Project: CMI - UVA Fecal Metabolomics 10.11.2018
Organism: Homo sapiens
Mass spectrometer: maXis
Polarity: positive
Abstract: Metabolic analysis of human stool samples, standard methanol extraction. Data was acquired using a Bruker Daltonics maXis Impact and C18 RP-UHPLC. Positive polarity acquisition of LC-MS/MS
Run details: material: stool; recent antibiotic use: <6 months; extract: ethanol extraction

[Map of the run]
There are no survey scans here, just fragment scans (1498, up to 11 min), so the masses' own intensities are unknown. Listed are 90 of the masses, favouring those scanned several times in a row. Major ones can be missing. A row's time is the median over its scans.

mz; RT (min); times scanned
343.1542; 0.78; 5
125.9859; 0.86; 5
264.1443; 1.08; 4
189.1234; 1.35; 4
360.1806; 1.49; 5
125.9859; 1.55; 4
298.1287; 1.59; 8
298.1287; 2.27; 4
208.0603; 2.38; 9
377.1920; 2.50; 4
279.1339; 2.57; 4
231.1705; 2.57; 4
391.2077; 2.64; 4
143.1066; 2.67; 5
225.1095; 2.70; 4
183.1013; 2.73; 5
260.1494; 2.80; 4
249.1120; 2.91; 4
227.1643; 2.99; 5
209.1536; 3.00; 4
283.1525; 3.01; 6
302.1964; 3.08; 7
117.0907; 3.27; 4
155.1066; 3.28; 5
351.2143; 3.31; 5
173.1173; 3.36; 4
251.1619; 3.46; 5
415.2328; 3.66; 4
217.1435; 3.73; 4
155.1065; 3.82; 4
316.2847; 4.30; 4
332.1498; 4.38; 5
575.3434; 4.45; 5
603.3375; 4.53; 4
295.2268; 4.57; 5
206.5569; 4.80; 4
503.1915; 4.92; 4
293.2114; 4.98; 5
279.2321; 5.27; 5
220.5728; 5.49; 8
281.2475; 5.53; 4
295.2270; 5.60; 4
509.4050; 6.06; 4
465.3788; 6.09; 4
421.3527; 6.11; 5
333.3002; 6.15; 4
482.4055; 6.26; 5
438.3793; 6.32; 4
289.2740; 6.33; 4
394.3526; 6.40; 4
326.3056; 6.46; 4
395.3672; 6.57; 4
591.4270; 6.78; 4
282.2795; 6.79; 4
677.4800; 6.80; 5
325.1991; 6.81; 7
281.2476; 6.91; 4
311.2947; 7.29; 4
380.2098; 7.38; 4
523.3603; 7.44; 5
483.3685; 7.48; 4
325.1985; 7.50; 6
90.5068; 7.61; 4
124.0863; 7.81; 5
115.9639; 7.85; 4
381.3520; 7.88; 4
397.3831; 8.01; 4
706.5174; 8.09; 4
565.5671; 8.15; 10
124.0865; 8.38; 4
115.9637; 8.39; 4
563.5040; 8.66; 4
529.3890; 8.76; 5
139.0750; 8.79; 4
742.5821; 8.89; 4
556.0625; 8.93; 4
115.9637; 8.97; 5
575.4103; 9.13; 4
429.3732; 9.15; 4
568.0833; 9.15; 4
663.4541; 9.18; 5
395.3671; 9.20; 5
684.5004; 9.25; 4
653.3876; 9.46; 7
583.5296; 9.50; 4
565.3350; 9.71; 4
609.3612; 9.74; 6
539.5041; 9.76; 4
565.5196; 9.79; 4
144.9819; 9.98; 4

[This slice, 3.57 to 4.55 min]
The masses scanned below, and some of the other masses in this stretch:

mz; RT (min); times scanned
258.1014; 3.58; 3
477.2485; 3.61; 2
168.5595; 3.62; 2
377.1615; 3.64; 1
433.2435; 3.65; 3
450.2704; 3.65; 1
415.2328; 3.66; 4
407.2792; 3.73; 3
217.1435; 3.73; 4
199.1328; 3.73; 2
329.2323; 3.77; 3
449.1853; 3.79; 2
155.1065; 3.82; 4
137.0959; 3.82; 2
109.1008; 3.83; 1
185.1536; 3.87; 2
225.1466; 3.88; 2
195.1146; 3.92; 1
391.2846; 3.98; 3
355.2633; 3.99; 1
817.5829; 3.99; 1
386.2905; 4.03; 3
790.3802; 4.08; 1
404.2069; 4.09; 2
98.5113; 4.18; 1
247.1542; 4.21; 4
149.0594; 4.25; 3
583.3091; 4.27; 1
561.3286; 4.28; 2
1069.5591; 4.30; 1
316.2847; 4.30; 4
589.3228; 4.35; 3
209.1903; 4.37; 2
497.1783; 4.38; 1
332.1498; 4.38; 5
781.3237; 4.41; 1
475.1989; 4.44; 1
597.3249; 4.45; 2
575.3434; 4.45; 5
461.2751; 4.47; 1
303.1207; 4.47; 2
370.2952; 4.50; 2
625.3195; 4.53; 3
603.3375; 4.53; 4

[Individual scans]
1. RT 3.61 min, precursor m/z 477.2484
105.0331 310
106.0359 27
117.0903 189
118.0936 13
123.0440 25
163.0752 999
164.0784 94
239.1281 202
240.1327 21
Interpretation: The ion is C26H37O8+. (p = 0.99).
Peak assignments: 239.1281 C13H19O4+; 163.0752 C10H11O2+; 117.0903 C6H13O2+; 105.0331 C7H5O+

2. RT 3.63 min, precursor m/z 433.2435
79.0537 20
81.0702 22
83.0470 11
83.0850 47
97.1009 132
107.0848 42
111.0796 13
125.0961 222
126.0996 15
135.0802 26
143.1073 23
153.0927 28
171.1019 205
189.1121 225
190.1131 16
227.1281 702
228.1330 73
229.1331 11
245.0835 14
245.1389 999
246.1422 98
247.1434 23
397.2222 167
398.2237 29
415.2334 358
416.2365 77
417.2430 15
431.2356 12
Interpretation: The ion is C21H37O9+. (p = 0.98).
Peak assignments: 397.2222 C21H33O7+ (loss of 2 H2O); 227.1281 C12H19O4+; 189.1121 C9H17O4+; 171.1019 C9H15O3+; 125.0961 C8H13O+; 107.0848 C8H11+; 97.1009 C7H13+; 83.0850 C6H11+

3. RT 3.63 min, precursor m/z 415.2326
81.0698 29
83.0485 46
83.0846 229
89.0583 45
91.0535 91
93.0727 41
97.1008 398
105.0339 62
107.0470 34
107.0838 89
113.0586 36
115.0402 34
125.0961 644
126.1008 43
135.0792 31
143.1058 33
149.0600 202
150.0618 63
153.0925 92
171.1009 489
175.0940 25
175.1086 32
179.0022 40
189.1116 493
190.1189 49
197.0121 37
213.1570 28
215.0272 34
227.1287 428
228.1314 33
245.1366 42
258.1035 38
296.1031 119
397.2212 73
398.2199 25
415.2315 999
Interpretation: The ion is C21H35O8+. (p = 0.96).
Peak assignments: 415.2315 C21H35O8+ (precursor); 397.2212 C21H33O7+ (loss of H2O); 189.1116 C9H17O4+; 171.1009 C9H15O3+; 149.0600 C9H9O2+; 143.1058 C8H15O2+; 135.0792 C9H11O+; 125.0961 C8H13O+; 113.0586 C6H9O2+; 105.0339 C7H5O+; 97.1008 C7H13+; 91.0535 C7H7+; 83.0846 C6H11+; 83.0485 C5H7O+; 81.0698 C6H9+

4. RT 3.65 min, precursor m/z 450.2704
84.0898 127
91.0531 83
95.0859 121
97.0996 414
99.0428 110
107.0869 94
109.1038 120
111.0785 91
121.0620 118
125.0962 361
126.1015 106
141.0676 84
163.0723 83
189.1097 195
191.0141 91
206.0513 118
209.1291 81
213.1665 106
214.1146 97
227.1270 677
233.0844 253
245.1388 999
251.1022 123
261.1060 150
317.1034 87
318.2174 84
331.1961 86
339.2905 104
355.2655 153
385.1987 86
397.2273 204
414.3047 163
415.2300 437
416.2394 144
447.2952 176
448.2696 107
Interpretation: Tentative composition C21H40NO9+.

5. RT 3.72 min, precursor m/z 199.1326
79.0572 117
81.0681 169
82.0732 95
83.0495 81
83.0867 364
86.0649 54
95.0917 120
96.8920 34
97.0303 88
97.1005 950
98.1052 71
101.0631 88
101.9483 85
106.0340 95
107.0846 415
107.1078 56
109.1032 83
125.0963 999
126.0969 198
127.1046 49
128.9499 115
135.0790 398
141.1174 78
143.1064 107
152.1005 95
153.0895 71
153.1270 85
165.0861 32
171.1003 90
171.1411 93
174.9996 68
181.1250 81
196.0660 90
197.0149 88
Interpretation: The ion is C11H19O3+. This scan alone may not settle the call. (p = 0.98).
Peak assignments: 171.1003 C9H15O3+ (loss of C2H4); 153.1270 C10H17O+ (loss of CH2O2); 143.1064 C8H15O2+ (loss of C3H4O); 125.0963 C8H13O+ (loss of C3H6O2); 107.0846 C8H11+ (loss of C3H8O3); 97.1005 C7H13+ (loss of C4H6O3); 83.0495 C5H7O+ (loss of C6H12O2)

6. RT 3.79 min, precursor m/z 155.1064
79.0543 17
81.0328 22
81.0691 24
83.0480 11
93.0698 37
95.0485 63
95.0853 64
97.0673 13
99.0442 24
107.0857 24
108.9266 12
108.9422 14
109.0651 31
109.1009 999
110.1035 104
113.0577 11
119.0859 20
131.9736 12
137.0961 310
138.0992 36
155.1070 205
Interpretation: The ion is C9H15O2+. (p = 1.00).
Peak assignments: 155.1070 C9H15O2+ (precursor); 137.0961 C9H13O+ (loss of H2O); 109.1009 C8H13+ (loss of CH2O2); 95.0853 C7H11+ (loss of C2H4O2); 95.0485 C6H7O+ (loss of C3H8O)

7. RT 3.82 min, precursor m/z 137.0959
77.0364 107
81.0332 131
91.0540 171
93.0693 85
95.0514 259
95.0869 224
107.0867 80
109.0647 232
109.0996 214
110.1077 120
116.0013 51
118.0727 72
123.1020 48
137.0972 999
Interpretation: The ion is C9H13O+.

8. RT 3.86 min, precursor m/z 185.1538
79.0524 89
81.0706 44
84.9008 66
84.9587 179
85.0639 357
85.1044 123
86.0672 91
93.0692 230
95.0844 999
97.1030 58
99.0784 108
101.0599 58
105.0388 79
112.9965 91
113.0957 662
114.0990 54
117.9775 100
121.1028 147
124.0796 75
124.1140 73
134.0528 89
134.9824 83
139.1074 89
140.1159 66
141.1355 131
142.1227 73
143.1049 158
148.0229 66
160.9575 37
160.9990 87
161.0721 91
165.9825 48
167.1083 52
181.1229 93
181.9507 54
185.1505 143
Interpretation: Likely formula C11H20O2 ([M+H]+, ion C11H21O2+). (p = 0.76).
Ranked candidates for C11H20O2 [M+H]+: Ethyl 3-cyclohexylpropanoate, CCOC(=O)CCC1CCCCC1, p=0.25; 2,3-dimethyl-1,4-dioxaspiro[4.6]undecane, CC1OC2(CCCCCC2)OC1C, p=0.07; 2,3,8-trimethyl-1,4-dioxaspiro[4.5]decane, CC1CCC2(CC1)OC(C)C(C)O2, p=0.06; 4-methyl-2-(4-methylpent-3-enyl)-1,3-dioxane, CC(C)=CCCC1OCCC(C)O1, p=0.04; undecane-3,6-dione, CCCCCC(=O)CCC(=O)CC, p=0.03; none of these, p=0.55
Peak assignments: 113.0957 C7H13O+ (loss of C4H8O); 101.0599 C5H9O2+ (loss of C6H12); 95.0844 C7H11+ (loss of C4H10O2); 93.0692 C7H9+; 85.0639 C5H9O+ (loss of C6H12O); 81.0706 C6H9+ (loss of C5H12O2)

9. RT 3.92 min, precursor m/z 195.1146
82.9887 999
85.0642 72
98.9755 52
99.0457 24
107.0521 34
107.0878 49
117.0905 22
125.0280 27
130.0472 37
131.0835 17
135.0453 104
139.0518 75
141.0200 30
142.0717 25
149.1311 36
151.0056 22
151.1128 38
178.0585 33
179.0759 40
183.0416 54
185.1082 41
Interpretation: Likely formula C8H19O3P ([M+H]+, ion C8H20O3P+). This scan alone may not settle the call. (p = 0.83).
Ranked candidates for C8H19O3P [M+H]+: CCCCO[PH](=O)OCCCC, p=0.10; none of these, p=0.90
Peak assignments: 139.0518 C4H12O3P+ (loss of C4H8); 82.9887 H4O3P+ (loss of C8H16)

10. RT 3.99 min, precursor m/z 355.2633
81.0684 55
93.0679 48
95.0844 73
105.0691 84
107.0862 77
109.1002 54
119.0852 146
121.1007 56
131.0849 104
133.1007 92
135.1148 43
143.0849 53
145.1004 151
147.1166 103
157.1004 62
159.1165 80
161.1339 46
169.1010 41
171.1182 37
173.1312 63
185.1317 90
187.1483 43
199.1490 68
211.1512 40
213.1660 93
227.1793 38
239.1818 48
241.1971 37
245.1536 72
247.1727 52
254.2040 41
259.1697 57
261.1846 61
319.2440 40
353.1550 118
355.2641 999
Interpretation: The ion is C24H35O2+. (p = 1.00).
Peak assignments: 355.2641 C24H35O2+ (precursor); 261.1846 C17H25O2+ (loss of C7H10); 245.1536 C16H21O2+ (loss of C8H14); 227.1793 C17H23+ (loss of C7H12O2); 187.1483 C14H19+ (loss of C10H16O2); 185.1317 C14H17+ (loss of C10H18O2); 173.1312 C13H17+ (loss of C11H18O2); 169.1010 C13H13+ (loss of C11H22O2); 159.1165 C12H15+ (loss of C12H20O2); 157.1004 C12H13+ (loss of C12H22O2); 147.1166 C11H15+; 145.1004 C11H13+; 143.0849 C11H11+; 133.1007 C10H13+; 131.0849 C10H11+; 121.1007 C9H13+; 119.0852 C9H11+; 109.1002 C8H13+; 107.0862 C8H11+; 105.0691 C8H9+; 95.0844 C7H11+

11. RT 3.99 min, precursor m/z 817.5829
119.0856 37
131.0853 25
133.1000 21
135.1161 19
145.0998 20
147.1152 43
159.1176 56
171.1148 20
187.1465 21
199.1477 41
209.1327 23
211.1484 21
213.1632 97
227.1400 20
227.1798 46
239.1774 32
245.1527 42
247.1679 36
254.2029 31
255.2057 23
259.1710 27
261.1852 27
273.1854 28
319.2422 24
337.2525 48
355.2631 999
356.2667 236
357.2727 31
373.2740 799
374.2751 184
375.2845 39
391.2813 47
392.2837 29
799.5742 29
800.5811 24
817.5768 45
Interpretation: The ion is C48H81O10+. (p = 1.00).
Peak assignments: 817.5768 C48H81O10+ (precursor); 373.2740 C24H37O3+; 355.2631 C24H35O2+; 337.2525 C24H33O+; 245.1527 C16H21O2+; 227.1798 C17H23+; 213.1632 C16H21+; 199.1477 C15H19+

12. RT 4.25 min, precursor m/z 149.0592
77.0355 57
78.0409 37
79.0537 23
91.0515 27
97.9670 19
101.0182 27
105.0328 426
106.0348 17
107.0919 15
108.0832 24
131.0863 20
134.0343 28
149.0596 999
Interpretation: Likely formula C9H8O2 ([M+H]+, ion C9H9O2+). (p = 0.81).
Peak assignments: 149.0596 C9H9O2+ (precursor); 105.0328 C7H5O+ (loss of C2H4O); 79.0537 C6H7+ (loss of C3H2O2)

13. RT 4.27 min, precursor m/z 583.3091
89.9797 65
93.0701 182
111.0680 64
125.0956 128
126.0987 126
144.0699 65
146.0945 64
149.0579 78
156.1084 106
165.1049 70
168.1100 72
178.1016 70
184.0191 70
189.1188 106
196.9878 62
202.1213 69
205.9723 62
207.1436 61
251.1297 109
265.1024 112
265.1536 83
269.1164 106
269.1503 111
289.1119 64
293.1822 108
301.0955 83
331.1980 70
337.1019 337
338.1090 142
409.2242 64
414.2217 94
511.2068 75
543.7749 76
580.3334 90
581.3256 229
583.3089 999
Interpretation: The ion is C28H48NaO11+. This ion alone may not settle the call.

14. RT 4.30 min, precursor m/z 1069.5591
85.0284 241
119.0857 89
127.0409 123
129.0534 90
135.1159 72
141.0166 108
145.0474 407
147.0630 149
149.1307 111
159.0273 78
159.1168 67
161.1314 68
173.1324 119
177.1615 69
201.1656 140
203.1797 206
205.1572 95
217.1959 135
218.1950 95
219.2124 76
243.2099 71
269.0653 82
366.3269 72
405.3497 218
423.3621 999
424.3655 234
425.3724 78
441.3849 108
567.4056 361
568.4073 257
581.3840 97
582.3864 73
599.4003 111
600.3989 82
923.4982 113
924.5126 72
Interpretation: The ion is C54H85O21+. This scan alone may not settle the call.

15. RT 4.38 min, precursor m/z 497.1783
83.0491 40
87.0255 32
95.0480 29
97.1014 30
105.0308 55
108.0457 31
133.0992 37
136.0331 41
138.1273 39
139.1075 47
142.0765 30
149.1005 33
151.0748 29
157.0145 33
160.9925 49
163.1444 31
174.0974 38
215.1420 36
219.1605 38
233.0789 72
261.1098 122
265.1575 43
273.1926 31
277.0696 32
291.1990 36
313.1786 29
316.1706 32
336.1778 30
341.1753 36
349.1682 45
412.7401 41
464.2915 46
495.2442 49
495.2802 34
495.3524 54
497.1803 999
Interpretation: Small ions: 138.1273 C9H16N+, 97.1014 C7H13+, 83.0491 C5H7O+.

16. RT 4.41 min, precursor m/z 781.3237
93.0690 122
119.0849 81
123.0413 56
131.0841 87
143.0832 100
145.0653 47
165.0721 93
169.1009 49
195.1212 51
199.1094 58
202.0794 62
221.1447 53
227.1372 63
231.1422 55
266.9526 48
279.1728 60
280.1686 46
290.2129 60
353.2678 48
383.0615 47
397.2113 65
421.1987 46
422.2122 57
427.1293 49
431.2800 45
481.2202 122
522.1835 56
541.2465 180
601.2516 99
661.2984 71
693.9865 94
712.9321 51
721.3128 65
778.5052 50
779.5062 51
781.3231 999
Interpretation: Small ions: 169.1009 C13H13+, 119.0849 C9H11+.

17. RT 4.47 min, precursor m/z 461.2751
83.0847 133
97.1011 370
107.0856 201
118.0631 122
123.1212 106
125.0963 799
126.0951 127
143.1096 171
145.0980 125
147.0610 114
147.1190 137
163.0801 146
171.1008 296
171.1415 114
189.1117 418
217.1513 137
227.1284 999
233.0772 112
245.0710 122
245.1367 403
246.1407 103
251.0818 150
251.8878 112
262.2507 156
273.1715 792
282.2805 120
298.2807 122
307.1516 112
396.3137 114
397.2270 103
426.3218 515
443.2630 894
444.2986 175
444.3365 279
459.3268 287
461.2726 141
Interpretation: The ion is C23H41O9+. This scan alone may not settle the call.

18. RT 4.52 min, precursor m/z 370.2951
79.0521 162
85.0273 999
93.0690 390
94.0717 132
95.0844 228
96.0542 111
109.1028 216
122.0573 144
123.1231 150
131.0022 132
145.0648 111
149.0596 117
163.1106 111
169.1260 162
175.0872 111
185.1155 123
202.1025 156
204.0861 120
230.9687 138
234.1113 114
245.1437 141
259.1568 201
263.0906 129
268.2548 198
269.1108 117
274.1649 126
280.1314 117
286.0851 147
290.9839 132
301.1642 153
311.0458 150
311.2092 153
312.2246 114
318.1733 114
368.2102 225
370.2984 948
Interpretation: Unassigned.

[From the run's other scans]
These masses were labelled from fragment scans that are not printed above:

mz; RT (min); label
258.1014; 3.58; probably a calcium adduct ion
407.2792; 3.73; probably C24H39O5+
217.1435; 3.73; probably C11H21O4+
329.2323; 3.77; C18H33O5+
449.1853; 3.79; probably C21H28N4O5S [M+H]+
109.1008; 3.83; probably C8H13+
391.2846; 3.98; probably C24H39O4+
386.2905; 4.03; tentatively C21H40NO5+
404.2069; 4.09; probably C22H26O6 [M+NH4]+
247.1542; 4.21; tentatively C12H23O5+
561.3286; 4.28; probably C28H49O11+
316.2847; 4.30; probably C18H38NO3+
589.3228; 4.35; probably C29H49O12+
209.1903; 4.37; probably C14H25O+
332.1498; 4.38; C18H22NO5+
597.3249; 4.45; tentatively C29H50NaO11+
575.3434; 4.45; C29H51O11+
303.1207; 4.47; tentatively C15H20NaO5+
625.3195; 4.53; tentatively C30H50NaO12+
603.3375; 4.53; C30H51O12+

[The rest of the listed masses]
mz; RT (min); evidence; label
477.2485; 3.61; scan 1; C26H37O8+
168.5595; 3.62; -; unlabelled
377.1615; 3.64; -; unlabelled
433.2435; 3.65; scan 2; C21H37O9+
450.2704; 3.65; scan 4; tentatively C21H40NO9+
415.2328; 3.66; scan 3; C21H35O8+
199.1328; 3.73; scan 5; probably C11H19O3+
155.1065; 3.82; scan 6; C9H15O2+
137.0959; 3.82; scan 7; probably C9H13O+
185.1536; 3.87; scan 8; probably C11H20O2 [M+H]+
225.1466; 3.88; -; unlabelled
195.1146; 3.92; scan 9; probably C8H19O3P [M+H]+
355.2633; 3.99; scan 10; C24H35O2+
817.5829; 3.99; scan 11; C48H81O10+
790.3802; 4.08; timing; probably [2M+NH4]+ of the molecule that gives 404.2069 (C22H26O6)
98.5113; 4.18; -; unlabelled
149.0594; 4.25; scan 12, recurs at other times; probably C9H8O2 [M+H]+ (perhaps background, or a peak's tail)
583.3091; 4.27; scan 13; probably C28H48NaO11+
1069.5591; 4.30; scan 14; probably C54H85O21+
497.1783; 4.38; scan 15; unlabelled
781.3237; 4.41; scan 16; unlabelled
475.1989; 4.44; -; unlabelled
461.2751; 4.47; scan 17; probably C23H41O9+
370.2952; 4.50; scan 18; unlabelled

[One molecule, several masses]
- At 4.09 min, 2 masses probably come from one molecule, C22H26O6: 404.2069 [M+NH4]+ and 790.3802 [2M+NH4]+.